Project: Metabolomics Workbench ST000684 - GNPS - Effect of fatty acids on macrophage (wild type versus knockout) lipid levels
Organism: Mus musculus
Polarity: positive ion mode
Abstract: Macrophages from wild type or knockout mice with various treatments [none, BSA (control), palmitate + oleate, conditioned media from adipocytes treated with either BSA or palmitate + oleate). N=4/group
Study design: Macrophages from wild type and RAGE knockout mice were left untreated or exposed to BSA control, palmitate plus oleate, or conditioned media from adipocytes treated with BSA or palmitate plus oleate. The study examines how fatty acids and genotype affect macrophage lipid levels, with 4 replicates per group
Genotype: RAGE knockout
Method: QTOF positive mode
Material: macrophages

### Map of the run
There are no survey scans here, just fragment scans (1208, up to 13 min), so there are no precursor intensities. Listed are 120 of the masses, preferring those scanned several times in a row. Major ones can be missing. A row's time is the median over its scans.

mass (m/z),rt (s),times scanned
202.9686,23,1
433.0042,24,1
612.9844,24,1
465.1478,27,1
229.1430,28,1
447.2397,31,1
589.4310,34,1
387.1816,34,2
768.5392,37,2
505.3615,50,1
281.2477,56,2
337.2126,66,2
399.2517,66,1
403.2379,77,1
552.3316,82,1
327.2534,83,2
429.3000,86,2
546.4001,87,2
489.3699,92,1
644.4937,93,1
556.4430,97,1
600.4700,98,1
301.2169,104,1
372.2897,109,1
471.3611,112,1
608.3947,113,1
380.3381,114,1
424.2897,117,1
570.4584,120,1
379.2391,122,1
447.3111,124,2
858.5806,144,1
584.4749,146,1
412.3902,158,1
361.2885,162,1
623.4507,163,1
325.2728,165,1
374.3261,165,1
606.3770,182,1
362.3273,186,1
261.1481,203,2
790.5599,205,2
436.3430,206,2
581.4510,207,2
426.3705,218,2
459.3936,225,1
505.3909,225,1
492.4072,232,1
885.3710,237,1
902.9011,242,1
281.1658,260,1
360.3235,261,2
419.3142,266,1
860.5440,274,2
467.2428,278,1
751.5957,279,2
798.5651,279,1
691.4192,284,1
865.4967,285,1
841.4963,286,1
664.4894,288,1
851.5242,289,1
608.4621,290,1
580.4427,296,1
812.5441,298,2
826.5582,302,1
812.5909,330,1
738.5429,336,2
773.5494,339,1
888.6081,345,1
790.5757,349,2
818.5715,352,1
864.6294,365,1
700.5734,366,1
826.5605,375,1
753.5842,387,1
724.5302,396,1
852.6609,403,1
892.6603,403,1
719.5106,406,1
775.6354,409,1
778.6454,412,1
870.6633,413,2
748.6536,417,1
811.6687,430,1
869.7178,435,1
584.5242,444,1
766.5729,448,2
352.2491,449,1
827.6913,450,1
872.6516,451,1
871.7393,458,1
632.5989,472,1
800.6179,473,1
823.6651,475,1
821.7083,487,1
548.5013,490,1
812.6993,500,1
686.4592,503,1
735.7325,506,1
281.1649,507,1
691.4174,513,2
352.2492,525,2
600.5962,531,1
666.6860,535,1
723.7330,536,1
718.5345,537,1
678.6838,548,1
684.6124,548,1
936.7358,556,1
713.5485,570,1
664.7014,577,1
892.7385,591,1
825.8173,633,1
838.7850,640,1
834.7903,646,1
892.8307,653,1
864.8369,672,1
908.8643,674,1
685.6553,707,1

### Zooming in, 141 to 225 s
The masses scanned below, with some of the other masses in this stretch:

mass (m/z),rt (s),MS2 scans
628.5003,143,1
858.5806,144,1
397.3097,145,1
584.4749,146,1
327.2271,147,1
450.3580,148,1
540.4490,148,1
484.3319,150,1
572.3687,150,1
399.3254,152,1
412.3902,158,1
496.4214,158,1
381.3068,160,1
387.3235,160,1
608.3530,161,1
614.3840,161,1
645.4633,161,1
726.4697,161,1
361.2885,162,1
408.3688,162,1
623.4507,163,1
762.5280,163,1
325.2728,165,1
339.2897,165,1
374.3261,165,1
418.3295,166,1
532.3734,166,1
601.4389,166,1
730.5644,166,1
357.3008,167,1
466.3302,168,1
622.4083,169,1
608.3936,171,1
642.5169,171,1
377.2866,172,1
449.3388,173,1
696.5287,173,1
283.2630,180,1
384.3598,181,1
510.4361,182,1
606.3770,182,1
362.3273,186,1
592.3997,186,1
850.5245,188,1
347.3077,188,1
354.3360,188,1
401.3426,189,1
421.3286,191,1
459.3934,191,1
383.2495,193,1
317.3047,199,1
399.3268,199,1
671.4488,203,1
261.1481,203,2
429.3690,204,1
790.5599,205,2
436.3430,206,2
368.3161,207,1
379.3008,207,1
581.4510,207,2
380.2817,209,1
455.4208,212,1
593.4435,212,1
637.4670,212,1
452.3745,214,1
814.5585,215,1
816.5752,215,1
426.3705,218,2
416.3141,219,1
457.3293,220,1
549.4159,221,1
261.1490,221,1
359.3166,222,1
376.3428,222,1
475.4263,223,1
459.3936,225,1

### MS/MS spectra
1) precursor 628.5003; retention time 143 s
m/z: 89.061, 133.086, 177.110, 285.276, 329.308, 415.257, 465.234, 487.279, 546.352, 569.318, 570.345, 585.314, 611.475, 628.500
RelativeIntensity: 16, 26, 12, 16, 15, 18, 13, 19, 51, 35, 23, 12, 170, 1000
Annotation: Ion C32H70NO10+, likely [M+NH4]+ of C32H66O10; structure open. Likely class: Organooxygen compounds.
Chance of each structure for C32H66O10 [M+NH4]+: CCCCCCCCCCCCCCOCCOCCOCCOCCOCCOCCOCCOCCOCCO, p=52% | none of these, p=48%
Annotated peaks: 133.086 C6H13O3+ | 415.257 C18H39O10+ | 611.475 C32H67O10+ (NH3 lost) | 628.500 precursor

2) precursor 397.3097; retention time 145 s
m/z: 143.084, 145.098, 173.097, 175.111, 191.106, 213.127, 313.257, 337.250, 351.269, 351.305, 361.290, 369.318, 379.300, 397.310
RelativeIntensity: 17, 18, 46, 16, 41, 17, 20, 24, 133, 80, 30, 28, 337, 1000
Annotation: Ion formula C27H41O2+; adduct and structure open.
Annotated peaks: 143.084 C11H11+ | 173.097 C12H13O+ | 175.111 C12H15O+ | 191.106 C12H15O2+ | 213.127 C15H17O+ | 351.269 C25H35O+ (C2H6O lost) | 351.305 C26H39+ (CH2O2 lost) | 361.290 C27H37+ (2 H2O lost) | 369.318 C26H41O+ (CO lost) | 379.300 C27H39O+ (H2O lost) | 397.310 precursor

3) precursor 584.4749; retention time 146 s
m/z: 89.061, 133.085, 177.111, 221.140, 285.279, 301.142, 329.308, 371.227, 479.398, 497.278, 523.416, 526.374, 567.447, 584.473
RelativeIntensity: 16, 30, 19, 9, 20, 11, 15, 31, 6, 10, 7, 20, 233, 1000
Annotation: Tentatively CCCCCCCCCCCCCCOCCOCCOCCOCCOCCOCCOCCOCCO or a related isomer (C30H62O9, [M+NH4]+). Likely class: Organooxygen compounds.
Chance of each structure for C30H62O9 [M+NH4]+: CCCCCCCCCCCCCCOCCOCCOCCOCCOCCOCCOCCOCCO, p=39% | none of these, p=61%
Annotated peaks: 89.061 C4H9O2+ | 133.085 C6H13O3+ | 177.111 C8H17O4+ | 221.140 C10H21O5+ | 285.279 C18H37O2+ | 371.227 C16H35O9+ | 567.447 C30H63O9+ (NH3 lost) | 584.473 precursor

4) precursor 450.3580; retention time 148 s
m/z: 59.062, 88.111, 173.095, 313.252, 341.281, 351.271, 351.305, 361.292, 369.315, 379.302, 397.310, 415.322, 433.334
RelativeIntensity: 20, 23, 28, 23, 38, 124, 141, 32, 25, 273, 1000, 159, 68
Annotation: Ion formula C27H48NO4+; adduct and structure open. Likely class: Steroids and steroid derivatives.
Annotated peaks: 351.271 C25H35O+ | 351.305 C26H39+ | 379.302 C27H39O+ | 397.310 C27H41O2+ (2 H2O + NH3 lost) | 415.322 C27H43O3+ (H2O + NH3 lost) | 433.334 C27H45O4+ (NH3 lost)

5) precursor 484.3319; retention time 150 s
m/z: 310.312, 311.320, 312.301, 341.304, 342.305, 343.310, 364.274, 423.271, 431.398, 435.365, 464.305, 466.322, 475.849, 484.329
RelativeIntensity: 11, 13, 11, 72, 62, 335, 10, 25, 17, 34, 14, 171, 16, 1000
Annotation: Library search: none. No confident formula. Losses from the precursor: H2O to 466.322, C2H8NO4P to 343.310.

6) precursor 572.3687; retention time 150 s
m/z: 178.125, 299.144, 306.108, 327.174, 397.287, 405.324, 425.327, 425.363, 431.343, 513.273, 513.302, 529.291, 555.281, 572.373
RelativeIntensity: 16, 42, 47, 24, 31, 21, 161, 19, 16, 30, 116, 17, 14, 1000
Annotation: Tentative composition C28H56NNaO7P+.

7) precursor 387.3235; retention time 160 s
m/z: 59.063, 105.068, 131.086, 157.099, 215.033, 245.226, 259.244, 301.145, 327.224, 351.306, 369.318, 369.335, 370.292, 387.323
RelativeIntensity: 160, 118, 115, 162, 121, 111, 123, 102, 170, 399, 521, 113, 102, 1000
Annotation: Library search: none. No confident formula. Fragments with one fitting formula: 131.086 C10H11+.

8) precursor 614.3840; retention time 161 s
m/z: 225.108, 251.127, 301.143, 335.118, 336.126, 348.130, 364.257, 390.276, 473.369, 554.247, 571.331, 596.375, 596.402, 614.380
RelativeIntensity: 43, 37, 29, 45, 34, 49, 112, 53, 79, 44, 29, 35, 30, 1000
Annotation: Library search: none. No confident formula. Losses from the precursor: H2O to 596.375.

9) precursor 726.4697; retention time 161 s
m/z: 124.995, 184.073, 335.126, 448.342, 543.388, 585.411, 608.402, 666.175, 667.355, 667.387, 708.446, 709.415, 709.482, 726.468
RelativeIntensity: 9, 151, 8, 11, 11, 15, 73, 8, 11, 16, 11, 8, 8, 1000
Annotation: Likely the lipid PS O-33:5 (C39H68NO9P, [M+H]+).
Annotated peaks: 184.073 C5H15NO4P+ | 448.342 C27H46NO4+ | 726.468 precursor

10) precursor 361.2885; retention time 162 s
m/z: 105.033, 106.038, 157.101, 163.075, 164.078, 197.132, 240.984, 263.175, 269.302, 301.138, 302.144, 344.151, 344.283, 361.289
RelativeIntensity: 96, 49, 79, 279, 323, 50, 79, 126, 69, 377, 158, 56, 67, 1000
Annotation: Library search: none. No confident formula. Fragments with one fitting formula: 157.101 C12H13+.

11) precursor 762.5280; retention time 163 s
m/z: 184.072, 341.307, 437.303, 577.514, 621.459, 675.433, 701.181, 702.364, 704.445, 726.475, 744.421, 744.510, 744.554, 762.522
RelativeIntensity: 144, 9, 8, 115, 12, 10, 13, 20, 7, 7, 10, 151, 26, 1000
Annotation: PS 34:1, C40H76NO10P, [M+H]+; phosphatidylserine by its class-specific fragments.
Annotated peaks: 437.303 C22H46O6P+ | 704.445 C36H67NO10P+ (C4H10 lost) | 762.522 precursor

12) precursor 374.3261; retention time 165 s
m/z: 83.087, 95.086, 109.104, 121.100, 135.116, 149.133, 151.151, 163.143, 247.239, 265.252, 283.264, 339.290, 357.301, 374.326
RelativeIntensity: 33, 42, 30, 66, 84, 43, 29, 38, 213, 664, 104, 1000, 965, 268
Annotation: Lipid MG 18:1 (C21H40O4, [M+NH4]+); chains and positions are not fixed.
Annotated peaks: 95.086 C7H11+ | 135.116 C10H15+ | 149.133 C11H17+ | 265.252 C18H33O+ | 283.264 C18H35O2+ (C3H9NO2 lost) | 339.290 C21H39O3+ (H2O + NH3 lost) | 357.301 C21H41O4+ (NH3 lost) | 374.326 precursor

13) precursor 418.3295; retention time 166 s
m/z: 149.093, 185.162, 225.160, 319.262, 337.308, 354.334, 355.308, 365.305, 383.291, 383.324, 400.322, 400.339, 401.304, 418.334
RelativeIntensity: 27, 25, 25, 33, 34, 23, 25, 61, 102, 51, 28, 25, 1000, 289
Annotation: Tentative composition C26H44NO3+.
Annotated peaks: 365.305 C23H41O3+ (C3H3N lost) | 401.304 C26H41O3+ (NH3 lost) | 418.334 precursor

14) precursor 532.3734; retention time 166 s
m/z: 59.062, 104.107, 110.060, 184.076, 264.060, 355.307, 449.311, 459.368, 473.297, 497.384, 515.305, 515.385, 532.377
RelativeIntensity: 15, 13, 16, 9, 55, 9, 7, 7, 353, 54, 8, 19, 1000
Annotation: Tentatively the lipid LPC O-18:0 (C26H56NO6P, [M+Na]+).
Annotated peaks: 110.060 C6H8NO+ | 264.060 C7H16NNaO6P+ | 473.297 C23H47NaO6P+ (C3H9N lost) | 532.377 precursor

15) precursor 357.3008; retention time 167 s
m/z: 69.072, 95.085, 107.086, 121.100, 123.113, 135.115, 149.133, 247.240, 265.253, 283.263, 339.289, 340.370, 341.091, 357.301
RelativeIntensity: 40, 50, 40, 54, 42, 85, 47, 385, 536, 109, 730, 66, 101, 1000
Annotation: Comes out with scan 12, and the two masses fit one molecule, C21H40O4, as [M+NH4]+ there and [M+H]+ here. Level 3: C21H40O4 | [M+H]+ | MG 18:1 or isomer. Compound class: monoacylglycerol.
Annotated peaks: 95.085 C7H11+ | 107.086 C8H11+ | 121.100 C9H13+ | 149.133 C11H17+ | 247.240 C18H31+ | 265.253 C18H33O+ (C3H8O3 lost) | 283.263 C18H35O2+ (C3H6O2 lost) | 339.289 C21H39O3+ (H2O lost) | 357.301 precursor

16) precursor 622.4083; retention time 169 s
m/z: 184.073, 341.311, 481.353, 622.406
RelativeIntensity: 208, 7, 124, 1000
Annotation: Likely the lipid PC 23:1;O (C31H60NO9P, [M+H]+).
Annotated peaks: 184.073 C5H15NO4P+ | 481.353 C28H49O6+ | 622.406 precursor

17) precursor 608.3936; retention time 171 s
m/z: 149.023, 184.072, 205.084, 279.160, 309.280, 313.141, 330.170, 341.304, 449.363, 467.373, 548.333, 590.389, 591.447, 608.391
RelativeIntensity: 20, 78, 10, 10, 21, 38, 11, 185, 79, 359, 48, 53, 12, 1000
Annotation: Ion formula C30H59NO9P+; adduct and structure open. Likely class: Glycerophospholipids.
Annotated peaks: 149.023 C8H5O3+ | 184.072 C5H15NO4P+ | 309.280 C20H37O2+ | 341.304 C21H41O3+ | 449.363 C28H49O4+ | 467.373 C28H51O5+ | 548.333 C27H51NO8P+ (C3H8O lost) | 608.391 precursor

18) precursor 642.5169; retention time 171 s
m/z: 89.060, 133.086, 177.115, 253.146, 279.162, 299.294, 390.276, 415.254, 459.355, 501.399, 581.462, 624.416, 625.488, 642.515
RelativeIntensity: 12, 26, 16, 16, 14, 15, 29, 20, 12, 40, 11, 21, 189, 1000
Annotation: Tentatively CCCCCCCCCCCCCCCOCCOCCOCCOCCOCCOCCOCCOCCOCCO or a related isomer (C33H68O10, [M+NH4]+). Likely class: Organooxygen compounds. A better scan would help confirm this.
Annotated peaks: 89.060 C4H9O2+ | 133.086 C6H13O3+ | 299.294 C19H39O2+ | 415.254 C18H39O10+ | 581.462 C31H65O9+ (C2H7NO lost) | 625.488 C33H69O10+ (NH3 lost) | 642.515 precursor

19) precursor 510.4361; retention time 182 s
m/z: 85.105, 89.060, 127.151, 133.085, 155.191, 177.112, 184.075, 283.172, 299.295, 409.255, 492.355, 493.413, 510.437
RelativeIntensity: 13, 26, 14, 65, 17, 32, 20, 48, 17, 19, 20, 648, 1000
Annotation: Ion C27H60NO7+, likely [M+NH4]+ of C27H56O7; structure open. Likely class: Organooxygen compounds.
Chance of each structure for C27H56O7 [M+NH4]+: CCCCCCCCCCCCCCCOCCOCCOCCOCCOCCOCCO, p=51% | none of these, p=49%
Annotated peaks: 493.413 C27H57O7+ (NH3 lost) | 510.437 precursor

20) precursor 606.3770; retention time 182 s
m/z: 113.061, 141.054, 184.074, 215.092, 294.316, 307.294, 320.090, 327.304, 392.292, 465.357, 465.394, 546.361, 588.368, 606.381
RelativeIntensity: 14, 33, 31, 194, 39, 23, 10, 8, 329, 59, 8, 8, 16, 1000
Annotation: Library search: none. Ranked ion formulas (unconfirmed): C30H57NO9P+, score 0.76; C37H52NO6+, score 0.19. If right, neutral C30H56NO9P, [M+H]+. Under C30H57NO9P+: fragment formulas: 588.368 C30H55NO8P+, 465.357 C28H49O5+, 294.316 C20H40N+, 215.092 C10H15O5+, 184.074 C5H15NO4P+, 141.054 C7H9O3+, 113.061 C6H9O2+. Losses from the precursor: C2H8NO4P to 465.357.

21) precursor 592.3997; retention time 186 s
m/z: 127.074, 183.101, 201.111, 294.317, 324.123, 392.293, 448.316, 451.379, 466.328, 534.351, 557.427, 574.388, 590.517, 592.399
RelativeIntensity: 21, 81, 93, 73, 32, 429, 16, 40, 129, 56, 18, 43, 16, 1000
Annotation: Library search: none. Ranked ion formulas (unconfirmed): C37H54NO5+, score 0.81. Under C37H54NO5+: assigned product ions: 574.388 C37H52NO4+, 466.328 C30H44NO3+, 392.293 C27H38NO+, 324.123 C19H18NO4+, 294.317 C20H40N+, 201.111 C10H17O4+, 183.101 C10H15O3+, 127.074 C7H11O2+.

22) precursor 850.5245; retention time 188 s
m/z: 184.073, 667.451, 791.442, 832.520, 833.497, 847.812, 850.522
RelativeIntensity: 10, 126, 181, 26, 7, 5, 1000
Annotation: Ion C44H78NNaO11P+, likely [M+Na]+ of C44H78NO11P; structure open. Likely class: Glycerophospholipids.
Chance of each structure for C44H78NO11P [M+Na]+: CCCCCC=CCC1C(=CC2OC2CCCC(=O)OC(COC(=O)CCCCCCCCCCCCCCC)COP(=O)([O-])OCC[N+](C)(C)C)C(=O)CC1O, p=25% | CCCCCC=CCC=CCCCCCCCC(=O)OCC(COP(=O)([O-])OCC[N+](C)(C)C)OC(=O)CC=CCC1C(O)CC(O)C1C=CC(O)CCCCC, p=7% | CCCCCC=CCC=CCCCCCCCC(=O)OC(COC(=O)CC=CCC1C(O)CC(O)C1C=CC(O)CCCCC)COP(=O)([O-])OCC[N+](C)(C)C, p=6% | none of these, p=62%
Annotated peaks: 791.442 C41H69NaO11P+ (C3H9N lost) | 850.522 precursor

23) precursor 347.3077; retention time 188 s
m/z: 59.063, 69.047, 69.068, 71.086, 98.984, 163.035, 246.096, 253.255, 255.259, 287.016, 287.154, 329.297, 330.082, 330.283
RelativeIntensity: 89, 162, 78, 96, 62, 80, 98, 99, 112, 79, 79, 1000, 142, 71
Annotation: Tentative composition C20H41O4+. What was isolated is the M+2 isotope of that ion.

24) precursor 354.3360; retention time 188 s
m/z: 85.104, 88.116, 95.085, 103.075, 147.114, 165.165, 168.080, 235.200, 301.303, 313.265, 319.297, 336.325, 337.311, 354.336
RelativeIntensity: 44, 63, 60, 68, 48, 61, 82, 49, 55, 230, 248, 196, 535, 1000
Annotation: Tentatively the lipid NAE 20:1 (C22H43NO2, [M+H]+).
Annotated peaks: 95.085 C7H11+ | 103.075 C5H11O2+ | 319.297 C22H39O+ (H2O + NH3 lost) | 336.325 C22H42NO+ (H2O lost) | 337.311 C22H41O2+ (NH3 lost) | 354.336 precursor

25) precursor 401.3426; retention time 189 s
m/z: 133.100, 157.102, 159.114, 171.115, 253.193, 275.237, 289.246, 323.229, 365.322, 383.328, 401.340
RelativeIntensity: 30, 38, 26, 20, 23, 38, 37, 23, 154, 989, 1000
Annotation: Ion formula C27H45O2+; adduct and structure open. Likely class: Steroids and steroid derivatives.
Annotated peaks: 365.322 C27H41+ (2 H2O lost) | 383.328 C27H43O+ (H2O lost) | 401.340 precursor

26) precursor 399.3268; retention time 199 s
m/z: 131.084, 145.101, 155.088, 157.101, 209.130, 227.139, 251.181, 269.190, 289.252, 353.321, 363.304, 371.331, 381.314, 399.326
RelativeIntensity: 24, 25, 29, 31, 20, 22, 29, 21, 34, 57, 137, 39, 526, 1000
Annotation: Ion formula C27H43O2+; adduct and structure open. Likely class: Steroids and steroid derivatives.
Chance of each structure for C27H42O2 [M+H]+: CC(C)CCCC(C)C1CCC2C3=CC=C4CC(O)C5OC5C4(C)C3CCC21C, p=9% | C=C1C(=CC=C2CCCC3(C)C2CCC3C(C)CCCC(C)C)CC2(O)CC1O2, p=4% | CC(C)CCCC(C)C1CC=C2C3=C(CCC21C)C1(C)CCC(O)CC1CC3=O, p=3% | none of these, p=84%
Annotated peaks: 131.084 C10H11+ | 145.101 C11H13+ | 157.101 C12H13+ | 289.252 C20H33O+ | 353.321 C26H41+ (CH2O2 lost) | 363.304 C27H39+ (2 H2O lost) | 371.331 C26H43O+ (CO lost) | 381.314 C27H41O+ (H2O lost) | 399.326 precursor

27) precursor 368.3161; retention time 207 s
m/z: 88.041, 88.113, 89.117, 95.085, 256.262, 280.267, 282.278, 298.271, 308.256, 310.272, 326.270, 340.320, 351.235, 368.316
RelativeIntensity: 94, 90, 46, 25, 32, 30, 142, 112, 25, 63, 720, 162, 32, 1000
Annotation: Ion formula C22H42NO3+; adduct and structure open.
Annotated peaks: 88.113 C5H14N+ | 256.262 C16H34NO+ | 282.278 C18H36NO+ (C4H6O2 lost) | 298.271 C18H36NO2+ (C4H6O lost) | 310.272 C19H36NO2+ (C3H6O lost) | 326.270 C19H36NO3+ (C3H6 lost) | 340.320 C21H42NO2+ (CO lost) | 368.316 precursor

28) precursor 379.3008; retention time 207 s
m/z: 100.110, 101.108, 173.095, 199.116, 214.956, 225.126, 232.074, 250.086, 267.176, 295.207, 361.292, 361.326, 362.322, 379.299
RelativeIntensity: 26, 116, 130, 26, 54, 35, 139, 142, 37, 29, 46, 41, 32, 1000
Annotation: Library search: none. No confident formula. Losses from the precursor: H2O to 361.292. Fragments with one fitting formula: 101.108 C5H13N2+.

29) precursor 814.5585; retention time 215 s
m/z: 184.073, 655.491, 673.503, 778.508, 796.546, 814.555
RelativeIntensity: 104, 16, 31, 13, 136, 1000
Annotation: Likely the lipid PC 36:4;O2 (C44H80NO10P, [M+H]+).
Annotated peaks: 184.073 C5H15NO4P+ | 796.546 C44H79NO9P+ (H2O lost) | 814.555 precursor

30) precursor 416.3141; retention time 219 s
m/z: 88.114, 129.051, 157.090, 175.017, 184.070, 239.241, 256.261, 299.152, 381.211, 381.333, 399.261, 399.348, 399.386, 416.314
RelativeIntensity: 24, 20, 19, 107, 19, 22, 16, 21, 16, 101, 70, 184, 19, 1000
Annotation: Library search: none. No confident formula.

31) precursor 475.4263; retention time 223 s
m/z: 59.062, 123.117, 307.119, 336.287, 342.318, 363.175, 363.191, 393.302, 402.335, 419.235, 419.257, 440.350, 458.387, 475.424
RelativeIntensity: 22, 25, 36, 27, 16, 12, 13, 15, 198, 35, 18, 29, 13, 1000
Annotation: Tentative composition C30H55N2O2+.
Annotated peaks: 123.117 C9H15+ | 336.287 C21H38NO2+ | 402.335 C26H44NO2+ (C4H11N lost) | 475.424 precursor

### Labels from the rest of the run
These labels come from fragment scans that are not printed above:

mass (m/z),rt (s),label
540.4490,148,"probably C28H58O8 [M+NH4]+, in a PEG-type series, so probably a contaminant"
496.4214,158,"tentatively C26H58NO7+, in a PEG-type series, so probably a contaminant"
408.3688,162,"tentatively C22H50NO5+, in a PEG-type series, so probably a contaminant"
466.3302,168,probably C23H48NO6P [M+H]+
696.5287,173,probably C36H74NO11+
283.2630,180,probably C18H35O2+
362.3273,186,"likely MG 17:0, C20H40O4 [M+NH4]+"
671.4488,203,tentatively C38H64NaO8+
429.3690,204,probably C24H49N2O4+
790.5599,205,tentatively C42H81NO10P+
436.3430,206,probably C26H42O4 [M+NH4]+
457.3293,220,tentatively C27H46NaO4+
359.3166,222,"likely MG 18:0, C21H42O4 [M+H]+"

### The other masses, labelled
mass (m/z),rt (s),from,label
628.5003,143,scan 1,"probably C32H66O10 [M+NH4]+, in a PEG-type series, so probably a contaminant"
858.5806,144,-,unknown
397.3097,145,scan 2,C27H41O2+
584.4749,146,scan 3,"tentatively CCCCCCCCCCCCCCOCCOCCOCCOCCOCCOCCOCCOCCO or an isomer, C30H62O9 [M+NH4]+, usually a lab contaminant"
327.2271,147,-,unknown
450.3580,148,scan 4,C27H48NO4+
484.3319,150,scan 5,unknown
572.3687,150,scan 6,tentatively C28H56NNaO7P+
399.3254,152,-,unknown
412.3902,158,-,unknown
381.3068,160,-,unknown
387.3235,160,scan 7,unknown
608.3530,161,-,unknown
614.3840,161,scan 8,unknown
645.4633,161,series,"probably an ethoxylated polymer, one of a series with steps of C2H4O"
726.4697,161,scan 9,"likely PS O-33:5, C39H68NO9P [M+H]+"
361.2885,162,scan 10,unknown
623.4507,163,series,"probably an ethoxylated polymer, one of a series with steps of C2H4O"
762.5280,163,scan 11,"PS 34:1, C40H76NO10P [M+H]+"
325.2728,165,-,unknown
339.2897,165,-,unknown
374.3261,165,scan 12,"MG 18:1, C21H40O4 [M+NH4]+"
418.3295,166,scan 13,tentatively C26H44NO3+
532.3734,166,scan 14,"tentatively LPC O-18:0, C26H56NO6P [M+Na]+"
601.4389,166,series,"probably an ethoxylated polymer, one of a series with steps of C2H4O"
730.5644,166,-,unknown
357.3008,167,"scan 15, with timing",probably [M+H]+ of the molecule that gives 374.3261 (MG 18:1)
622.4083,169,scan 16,"likely PC 23:1;O, C31H60NO9P [M+H]+"
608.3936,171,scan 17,C30H59NO9P+
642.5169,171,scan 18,"tentatively CCCCCCCCCCCCCCCOCCOCCOCCOCCOCCOCCOCCOCCOCCO or an isomer, C33H68O10 [M+NH4]+, usually a lab contaminant"
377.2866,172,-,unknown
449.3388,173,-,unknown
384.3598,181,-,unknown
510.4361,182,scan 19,probably C27H56O7 [M+NH4]+
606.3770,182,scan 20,unknown
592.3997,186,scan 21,unknown
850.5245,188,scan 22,probably C44H78NO11P [M+Na]+
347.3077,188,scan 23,perhaps an isotope peak of C20H41O4+
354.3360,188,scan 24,"tentatively NAE 20:1, C22H43NO2 [M+H]+"
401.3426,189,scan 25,C27H45O2+
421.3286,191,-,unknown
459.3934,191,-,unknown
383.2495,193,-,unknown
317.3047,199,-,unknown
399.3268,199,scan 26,C27H43O2+
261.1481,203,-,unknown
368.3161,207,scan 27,C22H42NO3+
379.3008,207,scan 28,unknown
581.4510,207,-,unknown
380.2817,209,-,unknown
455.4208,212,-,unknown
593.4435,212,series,"probably an ethoxylated polymer, one of a series with steps of C2H4O"
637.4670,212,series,"probably an ethoxylated polymer, one of a series with steps of C2H4O"
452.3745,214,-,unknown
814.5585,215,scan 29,"likely PC 36:4;O2, C44H80NO10P [M+H]+"
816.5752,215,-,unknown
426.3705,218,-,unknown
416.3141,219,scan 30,unknown
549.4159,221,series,"probably an ethoxylated polymer, one of a series with steps of C2H4O"
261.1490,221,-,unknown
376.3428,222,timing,probably [M+NH4]+ of the molecule that gives 359.3166 (likely MG 18:0)
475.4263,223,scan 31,tentatively C30H55N2O2+
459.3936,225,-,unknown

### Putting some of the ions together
- At 165 s, 2 masses probably come from one molecule, MG 18:1 (C21H40O4): 374.3261 [M+NH4]+ and 357.3008 [M+H]+.
- At 222 s, 2 masses probably come from one molecule, likely MG 18:0 (C21H42O4): 359.3166 [M+H]+ and 376.3428 [M+NH4]+.